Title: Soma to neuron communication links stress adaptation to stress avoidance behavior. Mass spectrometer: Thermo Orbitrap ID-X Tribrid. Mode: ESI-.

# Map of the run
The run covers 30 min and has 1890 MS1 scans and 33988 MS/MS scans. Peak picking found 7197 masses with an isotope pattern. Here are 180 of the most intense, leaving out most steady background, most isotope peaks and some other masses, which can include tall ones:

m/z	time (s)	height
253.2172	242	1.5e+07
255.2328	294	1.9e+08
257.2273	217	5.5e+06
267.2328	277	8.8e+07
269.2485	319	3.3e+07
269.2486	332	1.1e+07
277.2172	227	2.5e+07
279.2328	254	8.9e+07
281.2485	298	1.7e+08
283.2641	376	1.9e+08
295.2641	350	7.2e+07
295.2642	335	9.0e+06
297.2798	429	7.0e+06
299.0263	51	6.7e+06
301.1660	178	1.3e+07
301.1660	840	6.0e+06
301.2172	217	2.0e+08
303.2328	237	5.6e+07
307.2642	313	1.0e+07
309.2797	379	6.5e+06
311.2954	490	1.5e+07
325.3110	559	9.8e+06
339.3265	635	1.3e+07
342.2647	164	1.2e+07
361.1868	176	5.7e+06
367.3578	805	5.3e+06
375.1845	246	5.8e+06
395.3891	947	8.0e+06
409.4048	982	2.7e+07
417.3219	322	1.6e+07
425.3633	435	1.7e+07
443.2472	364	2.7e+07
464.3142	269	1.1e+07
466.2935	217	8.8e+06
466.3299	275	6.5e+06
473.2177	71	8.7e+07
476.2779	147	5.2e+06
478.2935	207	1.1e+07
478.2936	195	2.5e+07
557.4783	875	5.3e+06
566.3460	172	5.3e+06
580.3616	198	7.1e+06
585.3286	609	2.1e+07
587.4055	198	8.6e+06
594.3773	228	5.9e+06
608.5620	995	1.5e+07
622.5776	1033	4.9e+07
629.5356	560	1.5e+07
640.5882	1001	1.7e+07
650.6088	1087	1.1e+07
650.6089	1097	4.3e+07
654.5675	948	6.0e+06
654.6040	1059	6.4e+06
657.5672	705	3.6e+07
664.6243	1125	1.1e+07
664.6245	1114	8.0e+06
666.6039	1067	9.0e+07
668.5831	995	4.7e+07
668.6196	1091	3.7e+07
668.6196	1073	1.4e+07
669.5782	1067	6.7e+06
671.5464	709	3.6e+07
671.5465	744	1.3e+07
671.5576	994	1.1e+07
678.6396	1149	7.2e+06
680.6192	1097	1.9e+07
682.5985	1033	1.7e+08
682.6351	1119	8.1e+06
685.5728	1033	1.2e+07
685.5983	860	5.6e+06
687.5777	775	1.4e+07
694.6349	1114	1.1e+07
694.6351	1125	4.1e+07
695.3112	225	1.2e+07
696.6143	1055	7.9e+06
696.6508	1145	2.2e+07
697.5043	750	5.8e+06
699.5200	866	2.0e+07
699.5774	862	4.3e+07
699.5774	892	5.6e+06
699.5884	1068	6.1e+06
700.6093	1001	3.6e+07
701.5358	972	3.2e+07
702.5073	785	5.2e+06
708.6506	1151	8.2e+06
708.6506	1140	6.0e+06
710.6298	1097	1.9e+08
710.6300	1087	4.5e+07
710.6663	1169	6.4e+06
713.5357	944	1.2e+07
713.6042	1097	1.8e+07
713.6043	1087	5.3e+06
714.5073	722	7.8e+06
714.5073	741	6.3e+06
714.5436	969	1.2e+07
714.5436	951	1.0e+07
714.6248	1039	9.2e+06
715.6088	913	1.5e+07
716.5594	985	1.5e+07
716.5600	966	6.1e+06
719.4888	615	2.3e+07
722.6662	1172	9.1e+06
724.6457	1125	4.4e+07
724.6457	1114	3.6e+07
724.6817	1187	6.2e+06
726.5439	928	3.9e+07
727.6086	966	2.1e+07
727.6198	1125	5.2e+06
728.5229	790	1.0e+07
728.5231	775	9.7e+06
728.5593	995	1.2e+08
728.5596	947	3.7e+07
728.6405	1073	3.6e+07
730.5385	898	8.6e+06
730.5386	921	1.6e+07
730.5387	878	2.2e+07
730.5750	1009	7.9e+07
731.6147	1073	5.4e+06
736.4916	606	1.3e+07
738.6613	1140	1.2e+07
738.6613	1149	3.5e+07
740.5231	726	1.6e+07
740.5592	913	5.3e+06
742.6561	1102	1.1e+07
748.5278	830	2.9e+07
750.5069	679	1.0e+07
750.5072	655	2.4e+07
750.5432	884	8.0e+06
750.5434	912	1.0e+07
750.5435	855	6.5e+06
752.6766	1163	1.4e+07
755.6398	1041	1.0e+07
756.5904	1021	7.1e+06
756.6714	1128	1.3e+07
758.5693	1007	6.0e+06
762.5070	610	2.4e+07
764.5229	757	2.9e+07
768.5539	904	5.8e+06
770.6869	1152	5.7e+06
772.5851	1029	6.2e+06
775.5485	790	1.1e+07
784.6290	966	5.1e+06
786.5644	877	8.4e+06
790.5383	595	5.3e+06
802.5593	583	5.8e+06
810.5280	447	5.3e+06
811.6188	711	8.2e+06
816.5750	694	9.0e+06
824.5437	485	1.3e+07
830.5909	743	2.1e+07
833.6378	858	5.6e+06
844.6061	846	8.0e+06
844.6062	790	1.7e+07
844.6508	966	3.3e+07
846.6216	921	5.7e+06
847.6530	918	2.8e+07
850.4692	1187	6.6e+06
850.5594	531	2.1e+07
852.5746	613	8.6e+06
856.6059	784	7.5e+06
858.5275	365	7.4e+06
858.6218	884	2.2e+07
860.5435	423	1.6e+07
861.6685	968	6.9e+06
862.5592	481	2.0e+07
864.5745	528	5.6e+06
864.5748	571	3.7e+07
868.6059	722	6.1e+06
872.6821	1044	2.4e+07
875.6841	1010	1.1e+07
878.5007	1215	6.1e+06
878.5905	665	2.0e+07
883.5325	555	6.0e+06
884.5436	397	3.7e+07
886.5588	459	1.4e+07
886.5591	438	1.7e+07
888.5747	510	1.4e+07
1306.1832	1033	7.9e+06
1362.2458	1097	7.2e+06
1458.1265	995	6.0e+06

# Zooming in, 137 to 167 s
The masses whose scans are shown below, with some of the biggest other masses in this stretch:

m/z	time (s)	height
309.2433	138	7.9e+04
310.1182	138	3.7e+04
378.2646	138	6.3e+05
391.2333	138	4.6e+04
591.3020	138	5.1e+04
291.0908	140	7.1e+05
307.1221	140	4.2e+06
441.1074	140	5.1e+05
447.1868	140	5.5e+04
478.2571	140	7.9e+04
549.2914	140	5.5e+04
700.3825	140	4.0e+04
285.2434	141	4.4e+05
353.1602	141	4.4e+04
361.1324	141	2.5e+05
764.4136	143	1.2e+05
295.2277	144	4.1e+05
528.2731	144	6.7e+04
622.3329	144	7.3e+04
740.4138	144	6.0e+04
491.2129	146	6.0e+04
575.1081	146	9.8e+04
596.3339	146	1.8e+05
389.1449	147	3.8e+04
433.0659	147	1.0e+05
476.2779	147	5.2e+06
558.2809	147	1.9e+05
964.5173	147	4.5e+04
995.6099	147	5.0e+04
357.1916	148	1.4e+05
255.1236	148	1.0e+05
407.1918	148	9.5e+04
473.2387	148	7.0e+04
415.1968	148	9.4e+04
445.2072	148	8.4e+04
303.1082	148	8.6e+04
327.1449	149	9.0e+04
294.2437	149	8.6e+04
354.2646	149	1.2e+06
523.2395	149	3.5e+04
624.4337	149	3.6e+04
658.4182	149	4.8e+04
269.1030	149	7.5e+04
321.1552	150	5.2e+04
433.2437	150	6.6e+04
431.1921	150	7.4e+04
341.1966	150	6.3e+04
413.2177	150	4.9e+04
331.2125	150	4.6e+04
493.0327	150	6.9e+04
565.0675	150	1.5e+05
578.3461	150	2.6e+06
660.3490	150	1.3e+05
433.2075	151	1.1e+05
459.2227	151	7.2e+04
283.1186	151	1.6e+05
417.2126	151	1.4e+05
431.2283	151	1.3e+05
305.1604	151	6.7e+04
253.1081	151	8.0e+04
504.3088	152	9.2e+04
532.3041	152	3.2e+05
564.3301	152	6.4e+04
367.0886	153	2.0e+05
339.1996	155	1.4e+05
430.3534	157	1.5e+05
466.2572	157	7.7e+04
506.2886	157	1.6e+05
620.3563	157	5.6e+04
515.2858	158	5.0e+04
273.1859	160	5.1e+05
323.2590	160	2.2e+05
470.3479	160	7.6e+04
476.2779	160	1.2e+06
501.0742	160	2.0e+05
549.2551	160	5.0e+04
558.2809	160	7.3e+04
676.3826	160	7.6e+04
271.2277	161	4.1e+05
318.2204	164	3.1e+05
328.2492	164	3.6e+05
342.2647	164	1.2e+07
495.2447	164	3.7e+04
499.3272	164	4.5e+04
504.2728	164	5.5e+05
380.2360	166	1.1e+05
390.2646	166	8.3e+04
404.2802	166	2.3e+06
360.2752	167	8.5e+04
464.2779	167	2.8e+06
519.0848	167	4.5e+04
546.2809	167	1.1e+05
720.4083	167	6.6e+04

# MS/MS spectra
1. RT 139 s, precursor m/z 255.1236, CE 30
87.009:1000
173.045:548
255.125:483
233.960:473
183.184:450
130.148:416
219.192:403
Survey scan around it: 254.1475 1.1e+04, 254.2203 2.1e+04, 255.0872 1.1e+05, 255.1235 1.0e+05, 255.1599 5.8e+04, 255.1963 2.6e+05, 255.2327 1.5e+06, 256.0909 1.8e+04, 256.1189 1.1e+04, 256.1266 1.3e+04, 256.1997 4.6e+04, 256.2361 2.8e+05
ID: The ion is C13H19O5-. This scan alone may not settle the call. The spectrum may be mixed.

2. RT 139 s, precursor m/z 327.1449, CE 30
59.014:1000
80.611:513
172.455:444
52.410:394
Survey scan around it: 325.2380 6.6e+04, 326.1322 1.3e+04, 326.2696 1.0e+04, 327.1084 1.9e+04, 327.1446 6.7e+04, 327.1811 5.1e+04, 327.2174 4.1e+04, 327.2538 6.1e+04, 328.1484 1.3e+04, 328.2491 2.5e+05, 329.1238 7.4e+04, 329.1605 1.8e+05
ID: The ion is C16H23O7-. This scan alone may not settle the call. The spectrum may be mixed.

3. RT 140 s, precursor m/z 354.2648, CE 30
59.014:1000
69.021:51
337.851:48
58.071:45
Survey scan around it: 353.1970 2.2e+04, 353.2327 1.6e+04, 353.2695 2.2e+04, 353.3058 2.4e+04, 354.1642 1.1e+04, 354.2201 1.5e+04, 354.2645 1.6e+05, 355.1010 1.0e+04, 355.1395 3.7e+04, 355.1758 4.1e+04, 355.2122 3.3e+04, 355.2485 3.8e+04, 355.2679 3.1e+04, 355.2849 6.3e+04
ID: The ion is C20H36NO4-. This scan alone may not settle the call. (p = 0.96).
Assigned peaks: 59.014 C2H3O2-

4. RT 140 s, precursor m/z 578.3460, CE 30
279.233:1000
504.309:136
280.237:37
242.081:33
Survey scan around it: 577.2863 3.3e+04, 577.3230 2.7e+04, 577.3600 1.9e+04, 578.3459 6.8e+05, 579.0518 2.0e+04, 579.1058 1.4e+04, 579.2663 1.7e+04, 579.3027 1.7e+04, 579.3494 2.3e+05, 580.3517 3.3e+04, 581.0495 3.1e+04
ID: Likely the lipid LPC 18:2 (C26H50NO7P, [M+CH3COO]-). (p = 0.85).
Assigned peaks: 279.233 C18H31O2- | 504.309 C25H47NO7P- (loss of C3H6O2)

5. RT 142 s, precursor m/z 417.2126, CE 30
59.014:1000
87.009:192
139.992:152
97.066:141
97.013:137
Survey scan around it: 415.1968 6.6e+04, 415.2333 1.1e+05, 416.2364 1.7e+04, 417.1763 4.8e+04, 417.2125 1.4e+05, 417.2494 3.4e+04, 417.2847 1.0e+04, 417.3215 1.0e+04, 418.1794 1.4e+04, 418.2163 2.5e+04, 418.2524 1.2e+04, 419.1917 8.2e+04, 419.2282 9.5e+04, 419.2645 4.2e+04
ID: The ion is C20H33O9-. This scan alone may not settle the call. (p = 0.96).
Assigned peaks: 59.014 C2H3O2- | 87.009 C3H3O3- | 97.066 C6H9O-

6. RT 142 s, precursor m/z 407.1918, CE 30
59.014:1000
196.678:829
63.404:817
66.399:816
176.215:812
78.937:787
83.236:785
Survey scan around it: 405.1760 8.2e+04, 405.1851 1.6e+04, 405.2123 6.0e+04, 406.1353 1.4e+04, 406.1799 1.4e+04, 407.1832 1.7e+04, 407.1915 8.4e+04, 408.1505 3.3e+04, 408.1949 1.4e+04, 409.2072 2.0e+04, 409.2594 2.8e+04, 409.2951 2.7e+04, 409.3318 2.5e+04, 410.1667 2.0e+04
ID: The ion is C18H31O10-. Much of the strong signal is not assigned to this ion.

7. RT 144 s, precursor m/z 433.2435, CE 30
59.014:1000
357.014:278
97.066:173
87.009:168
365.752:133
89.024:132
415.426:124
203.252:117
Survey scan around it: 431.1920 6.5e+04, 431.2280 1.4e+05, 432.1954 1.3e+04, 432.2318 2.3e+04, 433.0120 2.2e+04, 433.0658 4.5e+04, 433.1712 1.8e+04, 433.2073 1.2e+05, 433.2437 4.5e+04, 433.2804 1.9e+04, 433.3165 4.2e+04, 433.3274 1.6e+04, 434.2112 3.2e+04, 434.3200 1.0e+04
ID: The ion is C21H37O9-. This ion alone may not settle the call. (p = 0.94).
Assigned peaks: 59.014 C2H3O2- | 87.009 C3H3O3- | 89.024 C3H5O3- | 97.066 C6H9O-

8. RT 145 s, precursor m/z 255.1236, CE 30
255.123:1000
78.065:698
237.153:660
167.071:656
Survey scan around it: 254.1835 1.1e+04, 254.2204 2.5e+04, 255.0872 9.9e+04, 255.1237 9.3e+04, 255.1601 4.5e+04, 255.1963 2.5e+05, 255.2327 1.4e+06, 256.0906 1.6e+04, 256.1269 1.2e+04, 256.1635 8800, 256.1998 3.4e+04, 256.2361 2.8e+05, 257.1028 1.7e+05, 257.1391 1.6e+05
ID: The ion is C13H19O5-. This scan alone may not settle the call. The spectrum may be mixed.

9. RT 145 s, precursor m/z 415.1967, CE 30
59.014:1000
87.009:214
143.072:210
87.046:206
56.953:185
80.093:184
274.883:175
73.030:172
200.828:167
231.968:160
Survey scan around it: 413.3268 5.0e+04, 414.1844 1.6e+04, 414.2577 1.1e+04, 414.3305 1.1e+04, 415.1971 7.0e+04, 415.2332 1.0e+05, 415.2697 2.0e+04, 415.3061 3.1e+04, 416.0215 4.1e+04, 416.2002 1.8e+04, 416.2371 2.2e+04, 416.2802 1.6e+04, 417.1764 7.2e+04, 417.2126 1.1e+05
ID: The ion is C20H31O9-. This scan alone may not settle the call. (p = 0.92) The spectrum may be mixed.
Assigned peaks: 59.014 C2H3O2- | 73.030 C3H5O2- | 87.009 C3H3O3- | 87.046 C4H7O2- | 143.072 C7H11O3-

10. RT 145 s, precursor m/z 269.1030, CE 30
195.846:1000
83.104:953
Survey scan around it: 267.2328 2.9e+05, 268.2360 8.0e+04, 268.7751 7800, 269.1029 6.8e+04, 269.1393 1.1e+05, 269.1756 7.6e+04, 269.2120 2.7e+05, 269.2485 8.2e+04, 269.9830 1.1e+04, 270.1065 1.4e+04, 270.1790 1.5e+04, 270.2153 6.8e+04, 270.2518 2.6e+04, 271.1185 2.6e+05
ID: Best ion formula, uncertain: C13H17O6-. This scan alone may not settle the call. The spectrum may be mixed.

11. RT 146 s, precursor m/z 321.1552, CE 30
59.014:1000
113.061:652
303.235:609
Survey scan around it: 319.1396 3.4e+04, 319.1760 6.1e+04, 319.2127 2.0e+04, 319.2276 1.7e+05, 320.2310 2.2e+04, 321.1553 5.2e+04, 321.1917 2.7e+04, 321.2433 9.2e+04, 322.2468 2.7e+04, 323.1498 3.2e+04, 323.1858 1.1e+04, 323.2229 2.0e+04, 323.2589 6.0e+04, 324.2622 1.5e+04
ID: The ion is C14H25O8-. (p = 0.92).
Assigned peaks: 59.014 C2H3O2- | 113.061 C6H9O2-

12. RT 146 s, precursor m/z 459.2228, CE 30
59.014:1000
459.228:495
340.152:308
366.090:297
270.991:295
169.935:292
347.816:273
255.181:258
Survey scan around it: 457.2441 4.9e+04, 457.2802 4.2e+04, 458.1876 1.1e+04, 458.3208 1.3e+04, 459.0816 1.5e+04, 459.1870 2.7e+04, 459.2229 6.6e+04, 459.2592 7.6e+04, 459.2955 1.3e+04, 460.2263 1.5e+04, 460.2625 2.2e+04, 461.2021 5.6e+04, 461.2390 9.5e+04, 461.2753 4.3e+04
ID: Best ion formula, uncertain: C22H35O10-. This ion alone may not settle the call. The spectrum may be mixed.

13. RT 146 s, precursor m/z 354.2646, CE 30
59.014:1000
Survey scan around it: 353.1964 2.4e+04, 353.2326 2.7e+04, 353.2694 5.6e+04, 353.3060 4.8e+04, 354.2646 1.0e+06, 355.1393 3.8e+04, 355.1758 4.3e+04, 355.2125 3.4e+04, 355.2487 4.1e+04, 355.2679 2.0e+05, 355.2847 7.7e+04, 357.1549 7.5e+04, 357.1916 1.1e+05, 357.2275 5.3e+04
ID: The ion is C20H36NO4-. (p = 0.94).
Assigned peaks: 59.014 C2H3O2-

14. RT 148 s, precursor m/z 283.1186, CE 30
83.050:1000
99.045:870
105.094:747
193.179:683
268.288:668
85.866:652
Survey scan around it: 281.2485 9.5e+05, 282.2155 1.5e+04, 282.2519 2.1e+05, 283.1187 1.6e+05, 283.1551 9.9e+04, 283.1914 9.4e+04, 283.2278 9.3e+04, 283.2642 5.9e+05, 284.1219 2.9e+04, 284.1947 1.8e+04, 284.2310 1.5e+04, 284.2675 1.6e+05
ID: The ion is C14H19O6-. This scan alone may not settle the call. The spectrum may be mixed.

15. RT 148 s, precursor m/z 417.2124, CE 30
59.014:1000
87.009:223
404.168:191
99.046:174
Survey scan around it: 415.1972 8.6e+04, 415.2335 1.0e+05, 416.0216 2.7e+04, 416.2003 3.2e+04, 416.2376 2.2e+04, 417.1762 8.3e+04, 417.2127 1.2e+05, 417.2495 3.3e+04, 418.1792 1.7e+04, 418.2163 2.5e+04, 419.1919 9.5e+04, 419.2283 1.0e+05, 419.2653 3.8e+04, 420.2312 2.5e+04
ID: The ion is C20H33O9-. (p = 0.92).
Assigned peaks: 59.014 C2H3O2- | 87.009 C3H3O3- | 99.046 C5H7O2-

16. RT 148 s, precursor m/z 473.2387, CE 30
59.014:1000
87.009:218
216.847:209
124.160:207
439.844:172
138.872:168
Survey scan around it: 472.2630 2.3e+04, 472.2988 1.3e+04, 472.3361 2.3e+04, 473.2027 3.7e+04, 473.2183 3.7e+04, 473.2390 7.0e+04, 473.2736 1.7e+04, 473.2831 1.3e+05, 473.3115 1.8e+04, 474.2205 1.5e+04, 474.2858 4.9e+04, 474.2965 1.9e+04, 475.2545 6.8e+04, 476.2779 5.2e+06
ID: Best ion formula, uncertain: C23H37O10-. This ion alone may not settle the call. (p = 0.70) The spectrum may be mixed.
Assigned peaks: 59.014 C2H3O2- | 87.009 C3H3O3-

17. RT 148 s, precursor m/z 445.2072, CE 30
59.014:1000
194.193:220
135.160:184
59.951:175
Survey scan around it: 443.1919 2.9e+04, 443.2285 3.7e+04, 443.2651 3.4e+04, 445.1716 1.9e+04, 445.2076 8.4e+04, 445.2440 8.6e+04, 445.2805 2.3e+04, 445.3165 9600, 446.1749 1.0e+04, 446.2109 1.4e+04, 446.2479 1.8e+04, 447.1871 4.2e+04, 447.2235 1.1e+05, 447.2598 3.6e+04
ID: Best ion formula, uncertain: C21H33O10-. This scan alone may not settle the call. (p = 0.75) The spectrum may be mixed.
Assigned peaks: 59.014 C2H3O2-

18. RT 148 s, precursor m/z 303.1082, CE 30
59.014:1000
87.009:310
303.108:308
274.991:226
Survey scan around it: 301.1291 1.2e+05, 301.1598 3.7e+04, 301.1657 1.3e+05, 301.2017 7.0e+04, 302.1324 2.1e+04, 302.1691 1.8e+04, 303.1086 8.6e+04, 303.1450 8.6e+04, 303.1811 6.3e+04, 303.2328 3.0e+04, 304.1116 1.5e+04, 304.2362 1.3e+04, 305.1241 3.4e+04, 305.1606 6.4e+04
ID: The ion is C13H19O8-. (p = 0.94).
Assigned peaks: 59.014 C2H3O2- | 87.009 C3H3O3- | 303.108 C13H19O8- (precursor)

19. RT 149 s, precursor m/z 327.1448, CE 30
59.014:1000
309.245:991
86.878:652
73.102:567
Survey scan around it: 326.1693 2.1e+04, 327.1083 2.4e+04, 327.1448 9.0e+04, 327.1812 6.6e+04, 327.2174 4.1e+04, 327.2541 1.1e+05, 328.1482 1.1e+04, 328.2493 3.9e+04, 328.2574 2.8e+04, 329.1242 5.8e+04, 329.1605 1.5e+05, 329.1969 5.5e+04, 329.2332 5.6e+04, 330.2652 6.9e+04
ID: Best ion formula, uncertain: C16H23O7-. This scan alone may not settle the call. The spectrum may be mixed.

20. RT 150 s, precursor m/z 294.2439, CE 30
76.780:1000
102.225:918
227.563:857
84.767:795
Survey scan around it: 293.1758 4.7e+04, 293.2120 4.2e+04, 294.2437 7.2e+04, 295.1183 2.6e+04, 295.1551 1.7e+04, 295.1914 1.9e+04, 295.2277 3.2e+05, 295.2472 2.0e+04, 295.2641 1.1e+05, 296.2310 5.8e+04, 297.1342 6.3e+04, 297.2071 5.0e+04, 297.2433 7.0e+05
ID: Best ion formula, uncertain: C18H32NO2-. This scan alone may not settle the call. Much of the strong signal is not assigned to this ion.

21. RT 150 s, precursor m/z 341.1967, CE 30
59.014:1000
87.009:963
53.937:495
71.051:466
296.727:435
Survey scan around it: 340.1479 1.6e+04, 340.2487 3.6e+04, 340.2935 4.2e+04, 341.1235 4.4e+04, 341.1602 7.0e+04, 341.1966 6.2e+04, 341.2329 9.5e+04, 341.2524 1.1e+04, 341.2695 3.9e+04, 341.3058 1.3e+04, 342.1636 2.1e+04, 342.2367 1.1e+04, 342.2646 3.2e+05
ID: Best ion formula, uncertain: C18H29O6-. (p = 0.85) The spectrum may be mixed.
Assigned peaks: 59.014 C2H3O2- | 71.051 C4H7O- | 87.009 C3H3O3-

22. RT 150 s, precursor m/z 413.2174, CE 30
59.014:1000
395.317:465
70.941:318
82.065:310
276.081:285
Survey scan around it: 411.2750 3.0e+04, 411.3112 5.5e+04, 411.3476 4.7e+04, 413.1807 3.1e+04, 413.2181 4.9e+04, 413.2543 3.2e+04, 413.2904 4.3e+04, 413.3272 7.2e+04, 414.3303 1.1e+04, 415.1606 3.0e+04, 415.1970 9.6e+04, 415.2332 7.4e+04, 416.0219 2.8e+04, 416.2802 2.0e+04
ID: Best ion formula, uncertain: C21H33O8-. Much of the strong signal is not assigned to this ion. The spectrum may be mixed.

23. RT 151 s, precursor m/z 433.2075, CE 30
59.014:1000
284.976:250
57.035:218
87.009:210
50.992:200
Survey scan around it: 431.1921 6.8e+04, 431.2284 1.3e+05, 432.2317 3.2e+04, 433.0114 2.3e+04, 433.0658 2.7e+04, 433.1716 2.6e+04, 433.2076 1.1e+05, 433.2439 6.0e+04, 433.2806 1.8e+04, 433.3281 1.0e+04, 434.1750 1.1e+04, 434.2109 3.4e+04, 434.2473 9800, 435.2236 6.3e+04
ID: Best ion formula, uncertain: C20H33O10-. (p = 0.53) The spectrum may be mixed.
Assigned peaks: 57.035 C3H5O- | 59.014 C2H3O2- | 87.009 C3H3O3-

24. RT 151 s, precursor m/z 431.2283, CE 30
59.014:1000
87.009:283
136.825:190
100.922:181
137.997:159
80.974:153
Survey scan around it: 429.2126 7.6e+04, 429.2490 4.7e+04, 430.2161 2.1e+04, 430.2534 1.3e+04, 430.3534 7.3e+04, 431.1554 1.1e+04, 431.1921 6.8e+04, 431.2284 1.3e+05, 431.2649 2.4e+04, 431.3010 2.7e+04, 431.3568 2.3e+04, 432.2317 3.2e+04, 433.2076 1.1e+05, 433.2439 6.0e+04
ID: The ion is C21H35O9-. This scan alone may not settle the call. (p = 0.98) The spectrum may be mixed.
Assigned peaks: 59.014 C2H3O2- | 87.009 C3H3O3-

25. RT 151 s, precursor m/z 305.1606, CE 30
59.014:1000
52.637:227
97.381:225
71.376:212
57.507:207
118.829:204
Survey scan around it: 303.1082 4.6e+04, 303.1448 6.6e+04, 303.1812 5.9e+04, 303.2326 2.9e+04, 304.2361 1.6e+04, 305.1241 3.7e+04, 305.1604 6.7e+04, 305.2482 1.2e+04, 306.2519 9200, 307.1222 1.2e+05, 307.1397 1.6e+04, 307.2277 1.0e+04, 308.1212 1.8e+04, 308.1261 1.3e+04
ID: The ion is C14H25O7-. This scan alone may not settle the call.

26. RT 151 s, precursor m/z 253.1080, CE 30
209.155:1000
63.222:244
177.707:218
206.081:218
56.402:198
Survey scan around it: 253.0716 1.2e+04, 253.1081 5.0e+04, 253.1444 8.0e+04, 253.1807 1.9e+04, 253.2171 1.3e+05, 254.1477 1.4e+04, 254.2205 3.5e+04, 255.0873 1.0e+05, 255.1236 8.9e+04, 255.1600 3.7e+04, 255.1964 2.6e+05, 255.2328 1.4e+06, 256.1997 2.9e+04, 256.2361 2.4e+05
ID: Best ion formula, uncertain: C13H17O5-. This ion alone may not settle the call. The spectrum may be mixed.

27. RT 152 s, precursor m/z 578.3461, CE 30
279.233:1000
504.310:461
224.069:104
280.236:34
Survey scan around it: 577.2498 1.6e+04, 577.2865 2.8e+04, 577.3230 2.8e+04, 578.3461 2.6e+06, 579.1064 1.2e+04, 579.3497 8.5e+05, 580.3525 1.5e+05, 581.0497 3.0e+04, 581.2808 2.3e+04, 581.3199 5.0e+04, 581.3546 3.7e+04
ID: Likely the lipid LPC 18:2 (C26H50NO7P, [M+CH3COO]-). (p = 0.86).
Assigned peaks: 224.069 C7H15NO5P- | 279.233 C18H31O2- | 504.310 C25H47NO7P- (loss of C3H6O2)

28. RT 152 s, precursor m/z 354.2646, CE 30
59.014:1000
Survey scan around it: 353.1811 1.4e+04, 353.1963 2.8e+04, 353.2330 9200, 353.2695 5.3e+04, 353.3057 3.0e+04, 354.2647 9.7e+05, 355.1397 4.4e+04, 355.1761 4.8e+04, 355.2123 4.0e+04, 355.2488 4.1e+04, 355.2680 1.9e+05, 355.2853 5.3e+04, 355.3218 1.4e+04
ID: The ion is C20H36NO4-. (p = 0.98).
Assigned peaks: 59.014 C2H3O2-

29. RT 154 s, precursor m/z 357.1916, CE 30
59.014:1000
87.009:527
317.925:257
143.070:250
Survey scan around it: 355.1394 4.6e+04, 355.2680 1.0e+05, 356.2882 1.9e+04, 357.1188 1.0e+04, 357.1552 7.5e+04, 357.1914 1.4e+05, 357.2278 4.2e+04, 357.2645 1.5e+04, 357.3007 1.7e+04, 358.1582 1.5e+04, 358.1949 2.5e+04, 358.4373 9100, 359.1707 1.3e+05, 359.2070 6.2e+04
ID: The ion is C18H29O7-. (p = 0.95).
Assigned peaks: 59.014 C2H3O2- | 87.009 C3H3O3- | 143.070 C7H11O3-

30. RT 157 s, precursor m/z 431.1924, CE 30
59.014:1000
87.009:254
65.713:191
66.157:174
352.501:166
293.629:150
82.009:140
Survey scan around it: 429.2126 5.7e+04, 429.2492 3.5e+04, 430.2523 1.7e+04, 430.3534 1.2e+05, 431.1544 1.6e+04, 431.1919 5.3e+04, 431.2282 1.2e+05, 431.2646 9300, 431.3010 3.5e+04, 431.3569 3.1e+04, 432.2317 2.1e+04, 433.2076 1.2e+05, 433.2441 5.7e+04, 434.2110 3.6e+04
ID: The ion is C20H31O10-. This scan alone may not settle the call. (p = 0.93) The spectrum may be mixed.
Assigned peaks: 59.014 C2H3O2- | 87.009 C3H3O3-

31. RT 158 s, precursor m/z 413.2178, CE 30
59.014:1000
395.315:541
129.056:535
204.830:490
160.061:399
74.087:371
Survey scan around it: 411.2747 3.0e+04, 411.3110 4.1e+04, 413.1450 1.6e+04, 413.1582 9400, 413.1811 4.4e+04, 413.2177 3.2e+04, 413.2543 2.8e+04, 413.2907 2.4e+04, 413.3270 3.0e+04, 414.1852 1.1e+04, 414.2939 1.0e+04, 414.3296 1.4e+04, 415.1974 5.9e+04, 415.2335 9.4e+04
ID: Best ion formula, uncertain: C21H33O8-. This scan alone may not settle the call. The spectrum may be mixed.

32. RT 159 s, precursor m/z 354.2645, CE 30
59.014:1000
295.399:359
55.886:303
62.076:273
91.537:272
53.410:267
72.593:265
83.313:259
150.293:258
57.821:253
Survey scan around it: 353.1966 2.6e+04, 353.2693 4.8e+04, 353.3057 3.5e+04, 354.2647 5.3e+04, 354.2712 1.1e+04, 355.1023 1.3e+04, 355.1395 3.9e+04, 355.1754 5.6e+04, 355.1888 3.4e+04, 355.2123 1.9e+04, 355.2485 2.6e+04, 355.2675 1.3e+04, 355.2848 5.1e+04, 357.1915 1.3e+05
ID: The ion is C20H36NO4-. This scan alone may not settle the call. Much of the strong signal is not assigned to this ion.

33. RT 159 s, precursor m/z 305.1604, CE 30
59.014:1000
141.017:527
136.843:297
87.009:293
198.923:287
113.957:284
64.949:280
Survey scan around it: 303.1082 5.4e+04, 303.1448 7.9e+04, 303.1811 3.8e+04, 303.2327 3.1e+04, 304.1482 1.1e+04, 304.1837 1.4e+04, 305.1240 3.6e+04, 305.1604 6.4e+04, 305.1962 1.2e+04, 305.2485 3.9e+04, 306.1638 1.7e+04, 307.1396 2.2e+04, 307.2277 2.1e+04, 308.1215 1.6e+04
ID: Best ion formula, uncertain: C14H25O7-. This scan alone may not settle the call. The spectrum may be mixed.

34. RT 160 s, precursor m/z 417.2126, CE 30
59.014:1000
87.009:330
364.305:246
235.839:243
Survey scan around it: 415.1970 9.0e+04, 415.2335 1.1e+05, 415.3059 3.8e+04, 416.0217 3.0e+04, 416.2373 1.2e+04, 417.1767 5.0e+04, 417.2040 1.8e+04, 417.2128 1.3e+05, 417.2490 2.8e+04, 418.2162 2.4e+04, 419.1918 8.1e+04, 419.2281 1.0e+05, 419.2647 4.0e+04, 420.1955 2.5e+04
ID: The ion is C20H33O9-. (p = 0.90).
Assigned peaks: 59.014 C2H3O2- | 87.009 C3H3O3-

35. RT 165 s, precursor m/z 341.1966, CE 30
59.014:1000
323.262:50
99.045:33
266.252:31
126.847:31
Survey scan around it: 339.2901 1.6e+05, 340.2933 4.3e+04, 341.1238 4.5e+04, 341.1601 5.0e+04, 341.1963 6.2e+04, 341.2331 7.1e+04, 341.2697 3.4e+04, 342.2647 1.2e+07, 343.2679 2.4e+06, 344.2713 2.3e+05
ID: The ion is C18H29O6-. This scan alone may not settle the call. (p = 0.90) The spectrum may be mixed.
Chance of each structure for C17H28O4 [M+HCOO]-: 0.21 tanacetol B, C=C1CC(OC(C)=O)C=C(C)CCC(C(C)(C)O)CC1O | 0.08 C=C1CCC=C(COC(C)=O)CCC(C(C)C)C(O)C1O | 0.71 other
Assigned peaks: 59.014 C2H3O2-

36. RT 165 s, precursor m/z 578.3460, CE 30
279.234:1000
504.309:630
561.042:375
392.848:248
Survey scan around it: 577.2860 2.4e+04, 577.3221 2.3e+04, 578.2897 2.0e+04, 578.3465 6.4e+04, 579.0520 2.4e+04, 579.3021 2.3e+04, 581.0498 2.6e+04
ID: Tentatively the lipid LPC 18:2 (C26H50NO7P, [M+CH3COO]-). This scan alone may not settle the call. (p = 0.69).
Assigned peaks: 504.309 C25H47NO7P- (loss of C3H6O2)

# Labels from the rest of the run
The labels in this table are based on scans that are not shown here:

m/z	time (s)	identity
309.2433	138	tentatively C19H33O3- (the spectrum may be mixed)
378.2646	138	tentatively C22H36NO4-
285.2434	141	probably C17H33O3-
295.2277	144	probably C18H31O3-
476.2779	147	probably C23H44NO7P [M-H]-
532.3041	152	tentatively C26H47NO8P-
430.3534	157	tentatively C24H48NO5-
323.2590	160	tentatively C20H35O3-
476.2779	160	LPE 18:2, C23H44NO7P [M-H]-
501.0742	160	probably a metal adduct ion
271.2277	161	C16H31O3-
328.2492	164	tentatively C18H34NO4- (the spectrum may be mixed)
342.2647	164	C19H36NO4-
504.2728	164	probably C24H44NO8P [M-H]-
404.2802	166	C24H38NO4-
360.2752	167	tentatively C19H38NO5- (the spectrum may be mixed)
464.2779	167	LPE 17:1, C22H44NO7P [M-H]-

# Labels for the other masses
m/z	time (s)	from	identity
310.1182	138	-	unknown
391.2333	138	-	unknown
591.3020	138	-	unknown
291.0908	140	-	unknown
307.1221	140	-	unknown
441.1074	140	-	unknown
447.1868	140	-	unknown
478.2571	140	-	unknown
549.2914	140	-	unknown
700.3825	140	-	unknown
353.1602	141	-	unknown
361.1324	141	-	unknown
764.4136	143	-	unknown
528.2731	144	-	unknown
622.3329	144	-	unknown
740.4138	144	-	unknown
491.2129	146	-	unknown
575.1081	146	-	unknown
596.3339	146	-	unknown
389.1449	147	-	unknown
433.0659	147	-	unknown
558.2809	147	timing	probably [M-H+CH3COONa]- of the molecule that gives 476.2779 (C23H44NO7P)
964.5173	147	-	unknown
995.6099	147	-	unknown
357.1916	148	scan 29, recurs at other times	C18H29O7- (perhaps background, or a peak's tail)
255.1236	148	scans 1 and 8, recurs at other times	probably C13H19O5- (the spectrum may be mixed) (perhaps background, or a peak's tail)
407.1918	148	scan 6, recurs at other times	probably C18H31O10- (the spectrum may be mixed) (perhaps background, or a peak's tail)
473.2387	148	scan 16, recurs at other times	tentatively C23H37O10- (the spectrum may be mixed) (perhaps background, or a peak's tail)
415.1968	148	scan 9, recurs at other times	probably C20H31O9- (the spectrum may be mixed) (perhaps background, or a peak's tail)
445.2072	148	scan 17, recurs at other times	tentatively C21H33O10- (the spectrum may be mixed) (perhaps background, or a peak's tail)
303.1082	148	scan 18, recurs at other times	C13H19O8- (perhaps background, or a peak's tail)
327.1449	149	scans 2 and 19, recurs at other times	probably C16H23O7- (the spectrum may be mixed) (perhaps background, or a peak's tail)
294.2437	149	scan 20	tentatively C18H32NO2- (the spectrum may be mixed)
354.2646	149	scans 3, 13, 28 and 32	probably C20H36NO4-
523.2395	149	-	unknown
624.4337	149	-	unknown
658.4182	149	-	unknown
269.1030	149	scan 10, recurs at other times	tentatively C13H17O6- (the spectrum may be mixed) (perhaps background, or a peak's tail)
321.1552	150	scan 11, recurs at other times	C14H25O8- (perhaps background, or a peak's tail)
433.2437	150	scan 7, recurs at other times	probably C21H37O9- (perhaps background, or a peak's tail)
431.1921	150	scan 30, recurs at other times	probably C20H31O10- (the spectrum may be mixed) (perhaps background, or a peak's tail)
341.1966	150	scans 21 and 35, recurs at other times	tentatively C18H29O6- (the spectrum may be mixed) (perhaps background, or a peak's tail)
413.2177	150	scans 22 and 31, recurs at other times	tentatively C21H33O8- (the spectrum may be mixed) (perhaps background, or a peak's tail)
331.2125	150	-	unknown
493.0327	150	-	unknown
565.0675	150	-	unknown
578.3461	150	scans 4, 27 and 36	likely LPC 18:2, C26H50NO7P [M+CH3COO]-
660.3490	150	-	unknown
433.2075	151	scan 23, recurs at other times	tentatively C20H33O10- (the spectrum may be mixed) (perhaps background, or a peak's tail)
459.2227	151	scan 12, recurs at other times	tentatively C22H35O10- (the spectrum may be mixed) (perhaps background, or a peak's tail)
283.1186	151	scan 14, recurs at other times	probably C14H19O6- (the spectrum may be mixed) (perhaps background, or a peak's tail)
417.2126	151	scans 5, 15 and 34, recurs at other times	probably C20H33O9- (perhaps background, or a peak's tail)
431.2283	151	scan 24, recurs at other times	probably C21H35O9- (the spectrum may be mixed) (perhaps background, or a peak's tail)
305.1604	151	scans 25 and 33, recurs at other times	probably C14H25O7- (perhaps background, or a peak's tail)
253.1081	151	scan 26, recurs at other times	tentatively C13H17O5- (the spectrum may be mixed) (perhaps background, or a peak's tail)
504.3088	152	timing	probably an in-source fragment of the molecule that gives 578.3461 (likely LPC 18:2)
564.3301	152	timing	probably [M+HCOO]- of the molecule that gives 578.3461 (likely LPC 18:2)
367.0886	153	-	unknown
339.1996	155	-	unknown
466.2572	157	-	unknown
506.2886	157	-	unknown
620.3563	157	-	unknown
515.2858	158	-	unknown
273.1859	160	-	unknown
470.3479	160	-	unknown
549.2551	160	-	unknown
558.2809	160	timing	probably [M-H+CH3COONa]- of the molecule that gives 476.2779 (LPE 18:2)
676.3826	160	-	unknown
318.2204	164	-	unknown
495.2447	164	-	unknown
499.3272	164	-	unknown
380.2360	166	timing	probably [M+Cl]- of the molecule that gives 404.2802 (C22H35NO2)
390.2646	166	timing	probably [M+HCOO]- of the molecule that gives 404.2802 (C22H35NO2)
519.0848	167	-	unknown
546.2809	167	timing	probably [M-H+CH3COONa]- of the molecule that gives 464.2779 (LPE 17:1)
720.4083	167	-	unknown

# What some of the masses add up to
- At 147 s, 2 masses probably come from one molecule, C23H44NO7P: 476.2779 [M-H]- and 558.2809 [M-H+CH3COONa]-.
- At 150 s, 3 masses probably come from one molecule, likely LPC 18:2 (C26H50NO7P): 578.3461 [M+CH3COO]-, 564.3301 [M+HCOO]- and 504.3088 fragment.
- At 160 s, 2 masses probably come from one molecule, LPE 18:2 (C23H44NO7P): 476.2779 [M-H]- and 558.2809 [M-H+CH3COONa]-.
- At 166 s, 3 masses probably come from one molecule, C22H35NO2: 404.2802 [M+CH3COO]-, 390.2646 [M+HCOO]- and 380.2360 [M+Cl]-.
- At 167 s, 2 masses probably come from one molecule, LPE 17:1 (C22H44NO7P): 464.2779 [M-H]- and 546.2809 [M-H+CH3COONa]-.